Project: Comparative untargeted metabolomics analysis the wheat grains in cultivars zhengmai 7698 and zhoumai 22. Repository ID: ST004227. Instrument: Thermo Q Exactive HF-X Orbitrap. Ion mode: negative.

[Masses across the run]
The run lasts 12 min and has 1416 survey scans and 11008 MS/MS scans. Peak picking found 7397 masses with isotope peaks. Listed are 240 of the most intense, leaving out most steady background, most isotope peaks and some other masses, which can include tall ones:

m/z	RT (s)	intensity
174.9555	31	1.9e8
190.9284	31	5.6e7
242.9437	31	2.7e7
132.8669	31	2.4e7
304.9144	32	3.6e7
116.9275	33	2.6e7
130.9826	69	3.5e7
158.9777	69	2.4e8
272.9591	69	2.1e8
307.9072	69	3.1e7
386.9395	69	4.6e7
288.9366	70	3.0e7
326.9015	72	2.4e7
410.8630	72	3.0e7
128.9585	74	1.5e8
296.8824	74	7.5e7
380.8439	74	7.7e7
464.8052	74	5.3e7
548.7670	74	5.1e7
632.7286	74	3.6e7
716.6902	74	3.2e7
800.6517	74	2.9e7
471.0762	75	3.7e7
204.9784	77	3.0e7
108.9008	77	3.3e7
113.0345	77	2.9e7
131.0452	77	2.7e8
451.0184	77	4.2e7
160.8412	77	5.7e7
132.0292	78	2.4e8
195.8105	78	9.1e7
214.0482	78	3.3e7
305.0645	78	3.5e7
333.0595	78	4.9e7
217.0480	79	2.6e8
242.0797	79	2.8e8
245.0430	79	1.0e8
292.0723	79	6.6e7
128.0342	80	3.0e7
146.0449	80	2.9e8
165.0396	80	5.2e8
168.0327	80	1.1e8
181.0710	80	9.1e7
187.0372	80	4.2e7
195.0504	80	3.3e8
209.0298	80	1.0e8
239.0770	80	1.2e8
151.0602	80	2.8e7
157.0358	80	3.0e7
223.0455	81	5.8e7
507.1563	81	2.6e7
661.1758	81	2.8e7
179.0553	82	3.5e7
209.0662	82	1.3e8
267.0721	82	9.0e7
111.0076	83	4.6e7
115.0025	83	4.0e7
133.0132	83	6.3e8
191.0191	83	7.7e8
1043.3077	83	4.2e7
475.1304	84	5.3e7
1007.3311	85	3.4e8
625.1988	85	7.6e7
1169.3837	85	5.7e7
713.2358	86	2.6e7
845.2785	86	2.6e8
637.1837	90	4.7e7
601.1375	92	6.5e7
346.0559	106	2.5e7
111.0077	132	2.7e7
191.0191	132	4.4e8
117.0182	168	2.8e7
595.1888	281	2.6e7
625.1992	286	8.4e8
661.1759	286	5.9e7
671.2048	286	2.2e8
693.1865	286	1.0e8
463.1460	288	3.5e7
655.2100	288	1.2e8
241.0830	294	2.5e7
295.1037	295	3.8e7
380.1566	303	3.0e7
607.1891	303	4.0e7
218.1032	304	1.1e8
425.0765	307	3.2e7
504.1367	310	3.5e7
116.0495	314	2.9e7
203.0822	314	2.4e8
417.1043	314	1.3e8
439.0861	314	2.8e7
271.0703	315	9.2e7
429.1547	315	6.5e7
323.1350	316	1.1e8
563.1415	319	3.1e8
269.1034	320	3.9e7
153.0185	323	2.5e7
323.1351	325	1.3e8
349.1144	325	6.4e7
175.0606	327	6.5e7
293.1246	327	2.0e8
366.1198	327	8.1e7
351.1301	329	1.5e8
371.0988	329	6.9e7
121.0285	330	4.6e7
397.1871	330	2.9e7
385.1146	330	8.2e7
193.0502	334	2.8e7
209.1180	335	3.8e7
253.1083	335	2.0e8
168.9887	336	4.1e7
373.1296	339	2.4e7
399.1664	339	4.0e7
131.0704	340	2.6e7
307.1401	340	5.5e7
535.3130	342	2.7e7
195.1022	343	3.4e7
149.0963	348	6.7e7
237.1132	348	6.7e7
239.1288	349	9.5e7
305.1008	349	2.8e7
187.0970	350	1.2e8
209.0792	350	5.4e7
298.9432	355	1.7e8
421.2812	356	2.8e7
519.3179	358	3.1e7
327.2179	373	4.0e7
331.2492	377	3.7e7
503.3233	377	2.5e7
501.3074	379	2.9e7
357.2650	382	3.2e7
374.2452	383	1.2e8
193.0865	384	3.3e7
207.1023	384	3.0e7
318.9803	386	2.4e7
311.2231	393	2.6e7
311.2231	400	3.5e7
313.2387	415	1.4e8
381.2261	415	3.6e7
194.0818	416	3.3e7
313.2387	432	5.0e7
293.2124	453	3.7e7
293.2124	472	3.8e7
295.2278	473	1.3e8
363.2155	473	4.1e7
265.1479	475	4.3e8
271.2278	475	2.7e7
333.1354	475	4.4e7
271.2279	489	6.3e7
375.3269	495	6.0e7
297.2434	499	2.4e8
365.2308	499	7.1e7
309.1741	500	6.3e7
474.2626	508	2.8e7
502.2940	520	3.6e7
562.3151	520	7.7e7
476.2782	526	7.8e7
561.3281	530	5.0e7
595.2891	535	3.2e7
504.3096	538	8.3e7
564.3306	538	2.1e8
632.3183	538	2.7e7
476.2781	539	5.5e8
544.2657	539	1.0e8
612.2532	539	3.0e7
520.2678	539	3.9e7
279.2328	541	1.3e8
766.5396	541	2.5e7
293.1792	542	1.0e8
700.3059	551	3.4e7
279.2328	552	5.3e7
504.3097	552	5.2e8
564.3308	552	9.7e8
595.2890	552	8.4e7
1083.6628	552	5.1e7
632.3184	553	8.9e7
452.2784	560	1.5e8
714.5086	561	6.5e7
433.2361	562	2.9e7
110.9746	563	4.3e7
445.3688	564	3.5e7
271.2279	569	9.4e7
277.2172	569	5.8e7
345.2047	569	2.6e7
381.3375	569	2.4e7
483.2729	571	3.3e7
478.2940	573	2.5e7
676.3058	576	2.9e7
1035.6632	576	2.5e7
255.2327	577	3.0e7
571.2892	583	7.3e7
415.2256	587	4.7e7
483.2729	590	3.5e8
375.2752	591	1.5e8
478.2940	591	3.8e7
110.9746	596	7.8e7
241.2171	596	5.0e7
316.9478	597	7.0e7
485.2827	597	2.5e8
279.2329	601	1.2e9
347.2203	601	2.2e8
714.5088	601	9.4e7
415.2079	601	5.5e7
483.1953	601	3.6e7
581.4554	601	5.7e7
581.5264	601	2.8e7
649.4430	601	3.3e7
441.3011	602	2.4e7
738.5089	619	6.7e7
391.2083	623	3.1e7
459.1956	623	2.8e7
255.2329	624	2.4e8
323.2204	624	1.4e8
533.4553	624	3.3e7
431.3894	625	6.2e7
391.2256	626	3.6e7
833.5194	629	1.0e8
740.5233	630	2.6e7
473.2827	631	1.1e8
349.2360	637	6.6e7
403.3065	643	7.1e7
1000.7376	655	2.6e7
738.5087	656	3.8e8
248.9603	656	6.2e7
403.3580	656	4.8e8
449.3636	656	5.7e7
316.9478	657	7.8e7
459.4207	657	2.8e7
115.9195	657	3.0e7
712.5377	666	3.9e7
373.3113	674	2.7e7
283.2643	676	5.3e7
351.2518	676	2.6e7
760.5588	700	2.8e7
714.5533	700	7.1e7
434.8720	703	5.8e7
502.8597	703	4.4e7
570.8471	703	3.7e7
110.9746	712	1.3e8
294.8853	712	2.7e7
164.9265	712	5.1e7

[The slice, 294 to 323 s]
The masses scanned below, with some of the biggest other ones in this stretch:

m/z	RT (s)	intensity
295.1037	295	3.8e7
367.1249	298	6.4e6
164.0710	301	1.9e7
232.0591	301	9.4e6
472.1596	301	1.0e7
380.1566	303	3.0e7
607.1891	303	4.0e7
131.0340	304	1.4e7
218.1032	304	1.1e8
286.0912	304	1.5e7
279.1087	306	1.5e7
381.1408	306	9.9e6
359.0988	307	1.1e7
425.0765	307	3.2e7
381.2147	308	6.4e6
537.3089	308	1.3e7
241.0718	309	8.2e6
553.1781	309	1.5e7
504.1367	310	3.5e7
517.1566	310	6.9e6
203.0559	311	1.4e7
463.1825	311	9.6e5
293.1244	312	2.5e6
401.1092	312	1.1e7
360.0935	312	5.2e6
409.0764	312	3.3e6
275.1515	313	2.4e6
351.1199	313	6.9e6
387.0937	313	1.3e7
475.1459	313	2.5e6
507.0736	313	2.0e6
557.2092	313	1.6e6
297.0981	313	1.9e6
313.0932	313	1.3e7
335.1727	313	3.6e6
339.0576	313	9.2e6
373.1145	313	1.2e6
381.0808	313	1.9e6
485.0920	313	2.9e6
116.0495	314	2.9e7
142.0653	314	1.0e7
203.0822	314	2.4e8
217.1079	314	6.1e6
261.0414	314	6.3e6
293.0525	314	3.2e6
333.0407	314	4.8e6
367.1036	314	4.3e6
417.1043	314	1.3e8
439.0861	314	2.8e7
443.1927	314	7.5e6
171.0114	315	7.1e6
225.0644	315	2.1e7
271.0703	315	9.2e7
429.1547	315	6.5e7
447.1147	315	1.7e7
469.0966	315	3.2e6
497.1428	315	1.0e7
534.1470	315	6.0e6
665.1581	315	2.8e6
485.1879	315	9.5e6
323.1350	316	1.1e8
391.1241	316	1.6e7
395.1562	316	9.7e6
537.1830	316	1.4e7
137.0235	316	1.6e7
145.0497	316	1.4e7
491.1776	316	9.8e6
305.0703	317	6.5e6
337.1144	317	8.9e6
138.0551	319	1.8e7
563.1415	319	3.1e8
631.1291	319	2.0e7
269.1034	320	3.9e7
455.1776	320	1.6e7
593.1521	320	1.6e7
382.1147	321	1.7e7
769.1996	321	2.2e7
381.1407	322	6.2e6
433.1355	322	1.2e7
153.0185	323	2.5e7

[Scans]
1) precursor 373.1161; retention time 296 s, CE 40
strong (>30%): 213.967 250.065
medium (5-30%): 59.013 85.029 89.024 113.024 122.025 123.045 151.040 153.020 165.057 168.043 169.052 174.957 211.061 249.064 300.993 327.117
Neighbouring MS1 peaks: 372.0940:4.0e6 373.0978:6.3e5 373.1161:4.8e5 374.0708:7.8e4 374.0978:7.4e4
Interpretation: Tentative composition C16H21O10-. This scan alone may not settle the call. Some main peaks are unassigned, so the spectrum may be mixed. The spectrum may be mixed.

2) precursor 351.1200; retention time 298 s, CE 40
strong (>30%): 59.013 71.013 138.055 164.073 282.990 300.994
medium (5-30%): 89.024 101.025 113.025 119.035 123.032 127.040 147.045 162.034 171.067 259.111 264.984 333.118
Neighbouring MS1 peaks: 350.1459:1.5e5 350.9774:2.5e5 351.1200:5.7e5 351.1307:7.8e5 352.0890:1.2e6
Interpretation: Not annotated. The spectrum may be mixed.

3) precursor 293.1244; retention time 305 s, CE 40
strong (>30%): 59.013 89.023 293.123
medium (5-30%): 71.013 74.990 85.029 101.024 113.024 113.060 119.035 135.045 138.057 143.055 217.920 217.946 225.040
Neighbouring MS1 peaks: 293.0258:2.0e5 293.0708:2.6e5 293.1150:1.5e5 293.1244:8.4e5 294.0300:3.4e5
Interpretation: Composition C12H21O8-; not identified further.
Peaks:
- 59.013 C2H3O2-
- 71.013 C3H3O2-
- 85.029 C4H5O2-
- 89.023 C3H5O3-
- 101.024 C4H5O3-
- 113.024 C5H5O3-
- 113.060 C6H9O2-
- 119.035 C4H7O4-
- 135.045 C8H7O2-
- 293.123 C12H21O8- precursor

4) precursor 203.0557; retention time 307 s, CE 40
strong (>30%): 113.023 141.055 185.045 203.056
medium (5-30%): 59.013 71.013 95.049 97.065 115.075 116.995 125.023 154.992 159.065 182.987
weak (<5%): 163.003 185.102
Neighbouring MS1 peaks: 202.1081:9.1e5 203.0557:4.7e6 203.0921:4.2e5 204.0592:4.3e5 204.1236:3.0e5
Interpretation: Composition C8H11O6-; not identified further.
Peaks:
- 59.013 C2H3O2-
- 71.013 C3H3O2-
- 95.049 C6H7O-
- 97.065 C6H9O-
- 113.023 C5H5O3- (loss of C3H6O3)
- 115.075 C6H11O2- (loss of C2O4)
- 125.023 C6H5O3- (loss of C2H6O3)
- 141.055 C7H9O3- (loss of CH2O3)
- 159.065 C7H11O4- (loss of CO2)
- 185.045 C8H9O5- (loss of H2O)
- 203.056 C8H11O6- precursor

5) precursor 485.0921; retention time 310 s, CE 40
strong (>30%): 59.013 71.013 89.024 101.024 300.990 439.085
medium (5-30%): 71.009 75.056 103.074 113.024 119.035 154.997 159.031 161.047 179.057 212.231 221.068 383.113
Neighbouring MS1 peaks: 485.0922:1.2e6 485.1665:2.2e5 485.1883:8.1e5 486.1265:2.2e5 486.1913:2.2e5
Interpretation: Tentative composition C18H22NaO14-. Another ion of the same compound would help confirm this. The spectrum may be mixed.

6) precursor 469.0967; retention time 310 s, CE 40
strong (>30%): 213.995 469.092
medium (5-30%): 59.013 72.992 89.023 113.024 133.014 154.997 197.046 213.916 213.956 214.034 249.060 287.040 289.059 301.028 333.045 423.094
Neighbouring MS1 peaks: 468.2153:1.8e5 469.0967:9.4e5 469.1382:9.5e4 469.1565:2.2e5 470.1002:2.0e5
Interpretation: Unassigned.

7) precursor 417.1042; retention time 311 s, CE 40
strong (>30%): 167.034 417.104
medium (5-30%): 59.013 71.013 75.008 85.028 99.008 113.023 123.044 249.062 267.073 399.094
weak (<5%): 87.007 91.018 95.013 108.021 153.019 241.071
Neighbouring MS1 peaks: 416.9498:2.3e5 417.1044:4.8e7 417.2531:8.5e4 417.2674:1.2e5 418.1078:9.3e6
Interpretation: Ranked ion formulas (unconfirmed): C18H17N4O8-, score 0.11.

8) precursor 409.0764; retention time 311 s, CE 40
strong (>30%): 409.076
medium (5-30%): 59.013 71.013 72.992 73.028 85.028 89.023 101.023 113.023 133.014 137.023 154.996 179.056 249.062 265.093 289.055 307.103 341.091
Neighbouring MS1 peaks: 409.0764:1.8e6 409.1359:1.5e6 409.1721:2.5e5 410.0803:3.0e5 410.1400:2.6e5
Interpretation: Ranked ion formulas (unconfirmed): C12H18N4O10P-, score 0.54. Under C12H18N4O10P-: assigned product ions: 179.056 C7H7N4O2-, 137.023 C7H5O3-, 113.023 C5H5O3-, 101.023 C4H5O3-, 89.023 C3H5O3-, 85.028 C4H5O2-, 73.028 C3H5O2-, 72.992 C2HO3-, 71.013 C3H3O2-, 59.013 C2H3O2-. The spectrum may be mixed.

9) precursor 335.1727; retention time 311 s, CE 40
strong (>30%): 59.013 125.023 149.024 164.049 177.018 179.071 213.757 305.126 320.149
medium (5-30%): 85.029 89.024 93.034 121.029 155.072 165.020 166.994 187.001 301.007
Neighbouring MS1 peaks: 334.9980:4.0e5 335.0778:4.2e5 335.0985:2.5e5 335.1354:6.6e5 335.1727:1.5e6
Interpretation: No confident match or formula. The spectrum may be mixed.

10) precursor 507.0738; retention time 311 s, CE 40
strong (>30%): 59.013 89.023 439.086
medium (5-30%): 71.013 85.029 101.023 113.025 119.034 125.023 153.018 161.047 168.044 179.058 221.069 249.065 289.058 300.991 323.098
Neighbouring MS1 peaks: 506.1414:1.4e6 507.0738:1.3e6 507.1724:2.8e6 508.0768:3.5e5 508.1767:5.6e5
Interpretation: Unassigned. The spectrum may be mixed.

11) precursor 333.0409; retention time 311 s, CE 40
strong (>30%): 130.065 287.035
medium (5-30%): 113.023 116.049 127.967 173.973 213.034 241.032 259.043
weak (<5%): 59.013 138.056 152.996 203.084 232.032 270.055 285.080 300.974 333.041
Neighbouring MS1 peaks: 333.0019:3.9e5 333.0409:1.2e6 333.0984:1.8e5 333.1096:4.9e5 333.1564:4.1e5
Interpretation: No annotation. The spectrum may be mixed.

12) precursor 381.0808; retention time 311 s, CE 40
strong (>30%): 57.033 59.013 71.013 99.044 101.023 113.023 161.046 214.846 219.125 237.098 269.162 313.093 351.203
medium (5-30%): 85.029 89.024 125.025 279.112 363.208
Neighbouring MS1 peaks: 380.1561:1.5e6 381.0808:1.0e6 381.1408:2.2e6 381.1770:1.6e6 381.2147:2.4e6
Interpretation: This mass peaks at the same time as that of scan 1, and the two masses fit one molecule, C14H18O8, as [M+CH3COO]- there and [M-H+HCOONa]- here. The ion is then C15H18NaO10-.

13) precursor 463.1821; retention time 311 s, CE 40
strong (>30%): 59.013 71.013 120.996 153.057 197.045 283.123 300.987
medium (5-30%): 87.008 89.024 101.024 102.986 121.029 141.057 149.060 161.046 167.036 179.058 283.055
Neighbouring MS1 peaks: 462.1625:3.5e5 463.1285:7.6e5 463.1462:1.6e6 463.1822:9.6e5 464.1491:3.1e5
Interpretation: Tentative composition C20H31O12-. The spectrum may be mixed.

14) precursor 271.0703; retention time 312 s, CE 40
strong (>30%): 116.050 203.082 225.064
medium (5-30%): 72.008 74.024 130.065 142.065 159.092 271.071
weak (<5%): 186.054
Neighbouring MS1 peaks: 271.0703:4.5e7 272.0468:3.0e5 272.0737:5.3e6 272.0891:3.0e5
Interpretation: Composition C12H12N2NaO4-; not identified further. Another ion of the same compound would help confirm this.

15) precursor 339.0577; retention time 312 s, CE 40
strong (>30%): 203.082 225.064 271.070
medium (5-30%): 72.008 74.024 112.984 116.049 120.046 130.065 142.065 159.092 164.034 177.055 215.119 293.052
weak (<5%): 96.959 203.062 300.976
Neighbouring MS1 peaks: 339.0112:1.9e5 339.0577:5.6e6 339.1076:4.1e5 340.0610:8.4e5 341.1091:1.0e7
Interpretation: Unassigned.

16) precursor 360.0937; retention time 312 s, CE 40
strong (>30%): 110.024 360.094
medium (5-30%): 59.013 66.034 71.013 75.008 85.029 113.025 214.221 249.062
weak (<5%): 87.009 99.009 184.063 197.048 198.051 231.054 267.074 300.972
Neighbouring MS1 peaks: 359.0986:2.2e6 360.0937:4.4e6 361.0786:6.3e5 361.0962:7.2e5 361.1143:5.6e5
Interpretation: Unknown.

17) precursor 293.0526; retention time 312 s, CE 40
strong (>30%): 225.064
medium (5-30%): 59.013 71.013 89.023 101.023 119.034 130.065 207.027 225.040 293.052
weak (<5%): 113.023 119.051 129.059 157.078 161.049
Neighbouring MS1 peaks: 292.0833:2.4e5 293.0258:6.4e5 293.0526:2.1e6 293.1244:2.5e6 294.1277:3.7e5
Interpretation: Unknown. The spectrum may be mixed.

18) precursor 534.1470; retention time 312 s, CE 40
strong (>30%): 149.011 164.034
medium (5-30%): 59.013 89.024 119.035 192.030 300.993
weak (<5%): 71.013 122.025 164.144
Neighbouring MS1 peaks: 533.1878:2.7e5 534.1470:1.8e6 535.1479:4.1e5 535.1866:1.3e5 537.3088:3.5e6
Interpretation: Composition C21H28NO15-; not identified further. Class: Benzoxazines.
Peaks:
- 59.013 C2H3O2-
- 89.024 C3H5O3-
- 119.035 C4H7O4-
- 164.034 C8H6NO3-
- 192.030 C9H6NO4-

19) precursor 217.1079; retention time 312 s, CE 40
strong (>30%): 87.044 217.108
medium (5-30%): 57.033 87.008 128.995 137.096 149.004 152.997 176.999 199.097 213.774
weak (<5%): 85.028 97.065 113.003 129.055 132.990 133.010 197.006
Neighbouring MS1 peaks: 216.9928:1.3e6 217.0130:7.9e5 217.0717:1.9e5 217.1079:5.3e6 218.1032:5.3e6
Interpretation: C10H17O5-; most likely C10H18O5 as [M-H]-. No structure assigned.
Peaks:
- 57.033 C3H5O-
- 85.028 C4H5O2-
- 87.008 C3H3O3-
- 87.044 C4H7O2-
- 97.065 C6H9O-
- 129.055 C6H9O3- (loss of C4H8O2)
- 137.096 C9H13O- (loss of CH4O4)
- 199.097 C10H15O4- (loss of H2O)
- 217.108 C10H17O5- precursor

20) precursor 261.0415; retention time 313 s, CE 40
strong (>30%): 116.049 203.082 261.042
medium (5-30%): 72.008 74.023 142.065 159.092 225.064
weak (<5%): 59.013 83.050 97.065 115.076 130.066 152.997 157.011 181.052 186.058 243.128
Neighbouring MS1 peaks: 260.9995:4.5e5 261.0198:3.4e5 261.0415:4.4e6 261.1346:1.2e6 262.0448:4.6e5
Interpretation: Not annotated.

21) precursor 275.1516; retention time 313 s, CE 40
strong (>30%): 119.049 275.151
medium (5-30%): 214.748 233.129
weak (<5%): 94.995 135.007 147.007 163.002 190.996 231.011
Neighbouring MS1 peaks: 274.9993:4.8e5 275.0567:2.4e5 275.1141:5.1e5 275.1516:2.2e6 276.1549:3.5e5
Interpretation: Likely Coumaroyl agmatine, NC(N)=NCCCCNC(=O)C=Cc1ccc(O)cc1 or a close isomer (C14H20N4O2, [M-H]-). Class: Cinnamic acids and derivatives.
Chance of each structure for C14H20N4O2 [M-H]-:
- Coumaroyl agmatine, NC(N)=NCCCCNC(=O)C=Cc1ccc(O)cc1: 35%
- none of these: 65%
Peaks:
- 119.049 C8H7O-
- 275.151 C14H19N4O2- precursor

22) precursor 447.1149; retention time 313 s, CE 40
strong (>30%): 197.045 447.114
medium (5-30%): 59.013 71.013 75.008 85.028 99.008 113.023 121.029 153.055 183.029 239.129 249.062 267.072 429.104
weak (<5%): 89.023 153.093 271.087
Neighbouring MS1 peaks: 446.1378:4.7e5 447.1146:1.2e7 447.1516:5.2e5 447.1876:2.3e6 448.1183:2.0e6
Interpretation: Ranked ion formulas (unconfirmed): C19H19N4O9-, score 0.10.

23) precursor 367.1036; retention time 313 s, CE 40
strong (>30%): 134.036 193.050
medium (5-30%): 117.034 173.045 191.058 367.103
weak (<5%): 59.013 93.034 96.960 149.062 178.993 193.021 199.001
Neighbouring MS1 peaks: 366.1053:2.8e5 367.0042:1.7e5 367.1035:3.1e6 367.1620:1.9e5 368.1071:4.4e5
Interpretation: [M-H]-, C17H20O9, COc1cc(C=CC(=O)OC2CC(O)(C(=O)O)CC(O)C2O)ccc1O, 3-O-Feruloylquinic acid [level 2]. Compound class: Organic oxygen compounds / Organooxygen compounds.
Peaks:
- 93.034 C6H5O-
- 117.034 C8H5O-
- 134.036 C8H6O2-•
- 173.045 C7H9O5- (*C1CC(O)(C(=O)O)CC(O)C1O)
- 193.050 C10H9O4- (*OC(=O)C=Cc1ccc(O)c(OC)c1)
- 367.103 C17H19O9- precursor

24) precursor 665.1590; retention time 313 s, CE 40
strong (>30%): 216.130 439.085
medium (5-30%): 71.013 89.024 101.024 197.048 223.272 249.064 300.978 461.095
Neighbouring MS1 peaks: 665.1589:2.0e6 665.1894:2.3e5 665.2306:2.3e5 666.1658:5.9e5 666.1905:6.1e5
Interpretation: Unknown.

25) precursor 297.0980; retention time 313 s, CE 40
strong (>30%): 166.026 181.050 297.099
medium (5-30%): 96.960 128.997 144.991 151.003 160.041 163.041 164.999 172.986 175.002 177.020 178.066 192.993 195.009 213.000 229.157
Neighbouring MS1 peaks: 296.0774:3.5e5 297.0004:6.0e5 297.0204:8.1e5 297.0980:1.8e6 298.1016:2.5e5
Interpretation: Ranked ion formulas (unconfirmed): C14H17O7-, score 0.88. The spectrum may be mixed.

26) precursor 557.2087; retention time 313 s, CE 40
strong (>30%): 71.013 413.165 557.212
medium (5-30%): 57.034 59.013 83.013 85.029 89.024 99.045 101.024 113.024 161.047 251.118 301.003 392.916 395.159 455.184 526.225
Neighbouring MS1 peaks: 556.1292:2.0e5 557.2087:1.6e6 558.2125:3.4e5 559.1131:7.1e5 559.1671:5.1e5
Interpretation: Unknown.

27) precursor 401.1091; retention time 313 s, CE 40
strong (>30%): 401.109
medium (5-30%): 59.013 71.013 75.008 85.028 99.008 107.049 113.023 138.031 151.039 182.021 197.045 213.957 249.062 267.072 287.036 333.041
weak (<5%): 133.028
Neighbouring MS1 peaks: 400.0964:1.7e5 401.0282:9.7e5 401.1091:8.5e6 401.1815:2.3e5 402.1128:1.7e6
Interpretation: Unassigned.

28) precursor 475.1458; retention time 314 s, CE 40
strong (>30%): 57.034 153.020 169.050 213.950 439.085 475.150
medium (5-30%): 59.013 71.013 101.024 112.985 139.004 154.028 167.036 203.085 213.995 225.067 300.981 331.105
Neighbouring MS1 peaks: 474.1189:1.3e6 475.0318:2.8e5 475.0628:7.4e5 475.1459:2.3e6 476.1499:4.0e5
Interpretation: Unknown.

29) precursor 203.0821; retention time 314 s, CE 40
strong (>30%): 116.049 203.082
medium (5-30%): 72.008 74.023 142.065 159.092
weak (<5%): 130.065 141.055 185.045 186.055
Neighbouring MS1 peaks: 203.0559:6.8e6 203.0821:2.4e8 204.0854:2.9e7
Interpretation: Tryptophan, C11H12N2O2, [M-H]-, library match (level 2). SMILES NC(Cc1c[nH]c2ccccc12)C(=O)O. Belongs to Indoles and derivatives.
Peaks:
- 72.008 C2H2NO2-
- 74.023 C2H4NO2- glycinate
- 116.049 C8H6N- (*c1c[nH]c2ccccc12)
- 130.065 C9H8N- (*Cc1c[nH]c2ccccc12)
- 142.065 C10H8N- (loss of CH3NO2)
- 159.092 C10H11N2- (loss of CO2)
- 186.055 C11H8NO2- (loss of NH3)
- 203.082 C11H11N2O2- precursor

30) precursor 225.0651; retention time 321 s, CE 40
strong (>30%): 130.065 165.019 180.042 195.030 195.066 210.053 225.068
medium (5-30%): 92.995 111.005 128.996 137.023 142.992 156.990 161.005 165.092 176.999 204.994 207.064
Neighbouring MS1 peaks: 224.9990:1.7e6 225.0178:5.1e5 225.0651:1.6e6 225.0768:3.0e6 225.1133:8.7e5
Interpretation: Comes out with scan 29, and the two masses fit one molecule, C11H12N2O2, as [M-H]- there and [M+Na-2H]- here. From this scan alone: Neutral losses: CH3NO to 180.042. Ranked ion formulas (unconfirmed): C6H14N2O5P-, score 0.09. The spectrum may be mixed.

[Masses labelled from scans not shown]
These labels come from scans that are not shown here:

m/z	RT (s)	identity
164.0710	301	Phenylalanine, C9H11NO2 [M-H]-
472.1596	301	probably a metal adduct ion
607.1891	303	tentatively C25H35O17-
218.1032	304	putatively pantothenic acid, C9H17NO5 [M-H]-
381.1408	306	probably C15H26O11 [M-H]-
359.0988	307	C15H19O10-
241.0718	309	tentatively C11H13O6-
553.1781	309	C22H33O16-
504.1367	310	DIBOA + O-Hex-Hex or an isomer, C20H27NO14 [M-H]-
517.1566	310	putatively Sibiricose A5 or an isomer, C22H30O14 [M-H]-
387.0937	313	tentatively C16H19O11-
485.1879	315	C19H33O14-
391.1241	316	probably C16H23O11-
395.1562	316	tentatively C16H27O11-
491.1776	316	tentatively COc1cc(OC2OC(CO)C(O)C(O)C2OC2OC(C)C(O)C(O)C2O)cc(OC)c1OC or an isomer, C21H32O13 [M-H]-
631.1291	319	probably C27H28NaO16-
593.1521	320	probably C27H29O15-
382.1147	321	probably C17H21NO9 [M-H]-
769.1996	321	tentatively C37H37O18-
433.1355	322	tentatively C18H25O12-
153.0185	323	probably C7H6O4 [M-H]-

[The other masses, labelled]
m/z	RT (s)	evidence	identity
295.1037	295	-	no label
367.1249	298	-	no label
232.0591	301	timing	probably [M-H+HCOONa]- of the molecule that gives 164.0710 (Phenylalanine)
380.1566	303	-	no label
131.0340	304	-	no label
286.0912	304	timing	probably [M-H+HCOONa]- of the molecule that gives 218.1032 (putatively pantothenic acid)
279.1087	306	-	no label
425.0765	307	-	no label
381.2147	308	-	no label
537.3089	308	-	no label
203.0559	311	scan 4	C8H11O6-
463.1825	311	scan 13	tentatively C20H31O12- (the spectrum may be mixed)
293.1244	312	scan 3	C12H21O8-
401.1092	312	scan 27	no label
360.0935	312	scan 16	no label
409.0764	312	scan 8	no label
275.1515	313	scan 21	likely Coumaroyl agmatine or an isomer, C14H20N4O2 [M-H]-
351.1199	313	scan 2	no label
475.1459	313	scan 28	no label
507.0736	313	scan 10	no label
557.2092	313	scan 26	no label
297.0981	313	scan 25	no label
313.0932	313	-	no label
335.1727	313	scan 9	no label
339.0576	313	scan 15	no label
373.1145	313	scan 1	tentatively C16H21O10- (the spectrum may be mixed)
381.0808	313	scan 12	tentatively C15H18NaO10- (the spectrum may be mixed)
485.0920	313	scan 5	tentatively C18H22NaO14- (the spectrum may be mixed)
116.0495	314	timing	probably an in-source fragment of the molecule that gives 203.0822 (putatively Tryptophan)
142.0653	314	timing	probably an in-source fragment of the molecule that gives 203.0822 (putatively Tryptophan)
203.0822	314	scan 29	putatively Tryptophan, C11H12N2O2 [M-H]-
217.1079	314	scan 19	probably C10H18O5 [M-H]-
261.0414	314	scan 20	no label
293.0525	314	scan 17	no label
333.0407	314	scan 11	no label
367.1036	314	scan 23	putatively 3-O-Feruloylquinic acid, C17H20O9 [M-H]-
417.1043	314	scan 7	no label
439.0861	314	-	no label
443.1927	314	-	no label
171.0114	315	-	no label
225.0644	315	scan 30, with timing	probably [M+Na-2H]- of the molecule that gives 203.0822 (putatively Tryptophan)
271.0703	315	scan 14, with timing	probably [M-H+HCOONa]- of the molecule that gives 203.0822 (putatively Tryptophan)
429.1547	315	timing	probably [2M+Na-2H]- of the molecule that gives 203.0822 (putatively Tryptophan)
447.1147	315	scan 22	no label
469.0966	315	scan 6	no label
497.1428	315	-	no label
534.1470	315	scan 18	C21H28NO15-
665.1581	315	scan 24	no label
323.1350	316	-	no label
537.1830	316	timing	probably [M+HCOO]- of the molecule that gives 491.1776 (C21H32O13)
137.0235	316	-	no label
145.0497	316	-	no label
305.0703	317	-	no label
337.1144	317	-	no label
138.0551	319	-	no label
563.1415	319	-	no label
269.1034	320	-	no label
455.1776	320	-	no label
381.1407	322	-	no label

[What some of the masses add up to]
- At 301 s, 2 masses probably come from one molecule, Phenylalanine (C9H11NO2): 164.0710 [M-H]- and 232.0591 [M-H+HCOONa]-.
- At 304 s, 2 masses probably come from one molecule, putatively pantothenic acid (C9H17NO5): 218.1032 [M-H]- and 286.0912 [M-H+HCOONa]-.
- At 314 s, 6 masses probably come from one molecule, putatively Tryptophan (C11H12N2O2): 203.0822 [M-H]-, 225.0644 [M+Na-2H]-, 271.0703 [M-H+HCOONa]-, 429.1547 [2M+Na-2H]-, 116.0495 fragment and 142.0653 fragment.
- At 316 s, 2 masses probably come from one molecule, tentatively COc1cc(OC2OC(CO)C(O)C(O)C2OC2OC(C)C(O)C(O)C2O)cc(OC)c1OC or an isomer (C21H32O13): 491.1776 [M-H]- and 537.1830 [M+HCOO]-.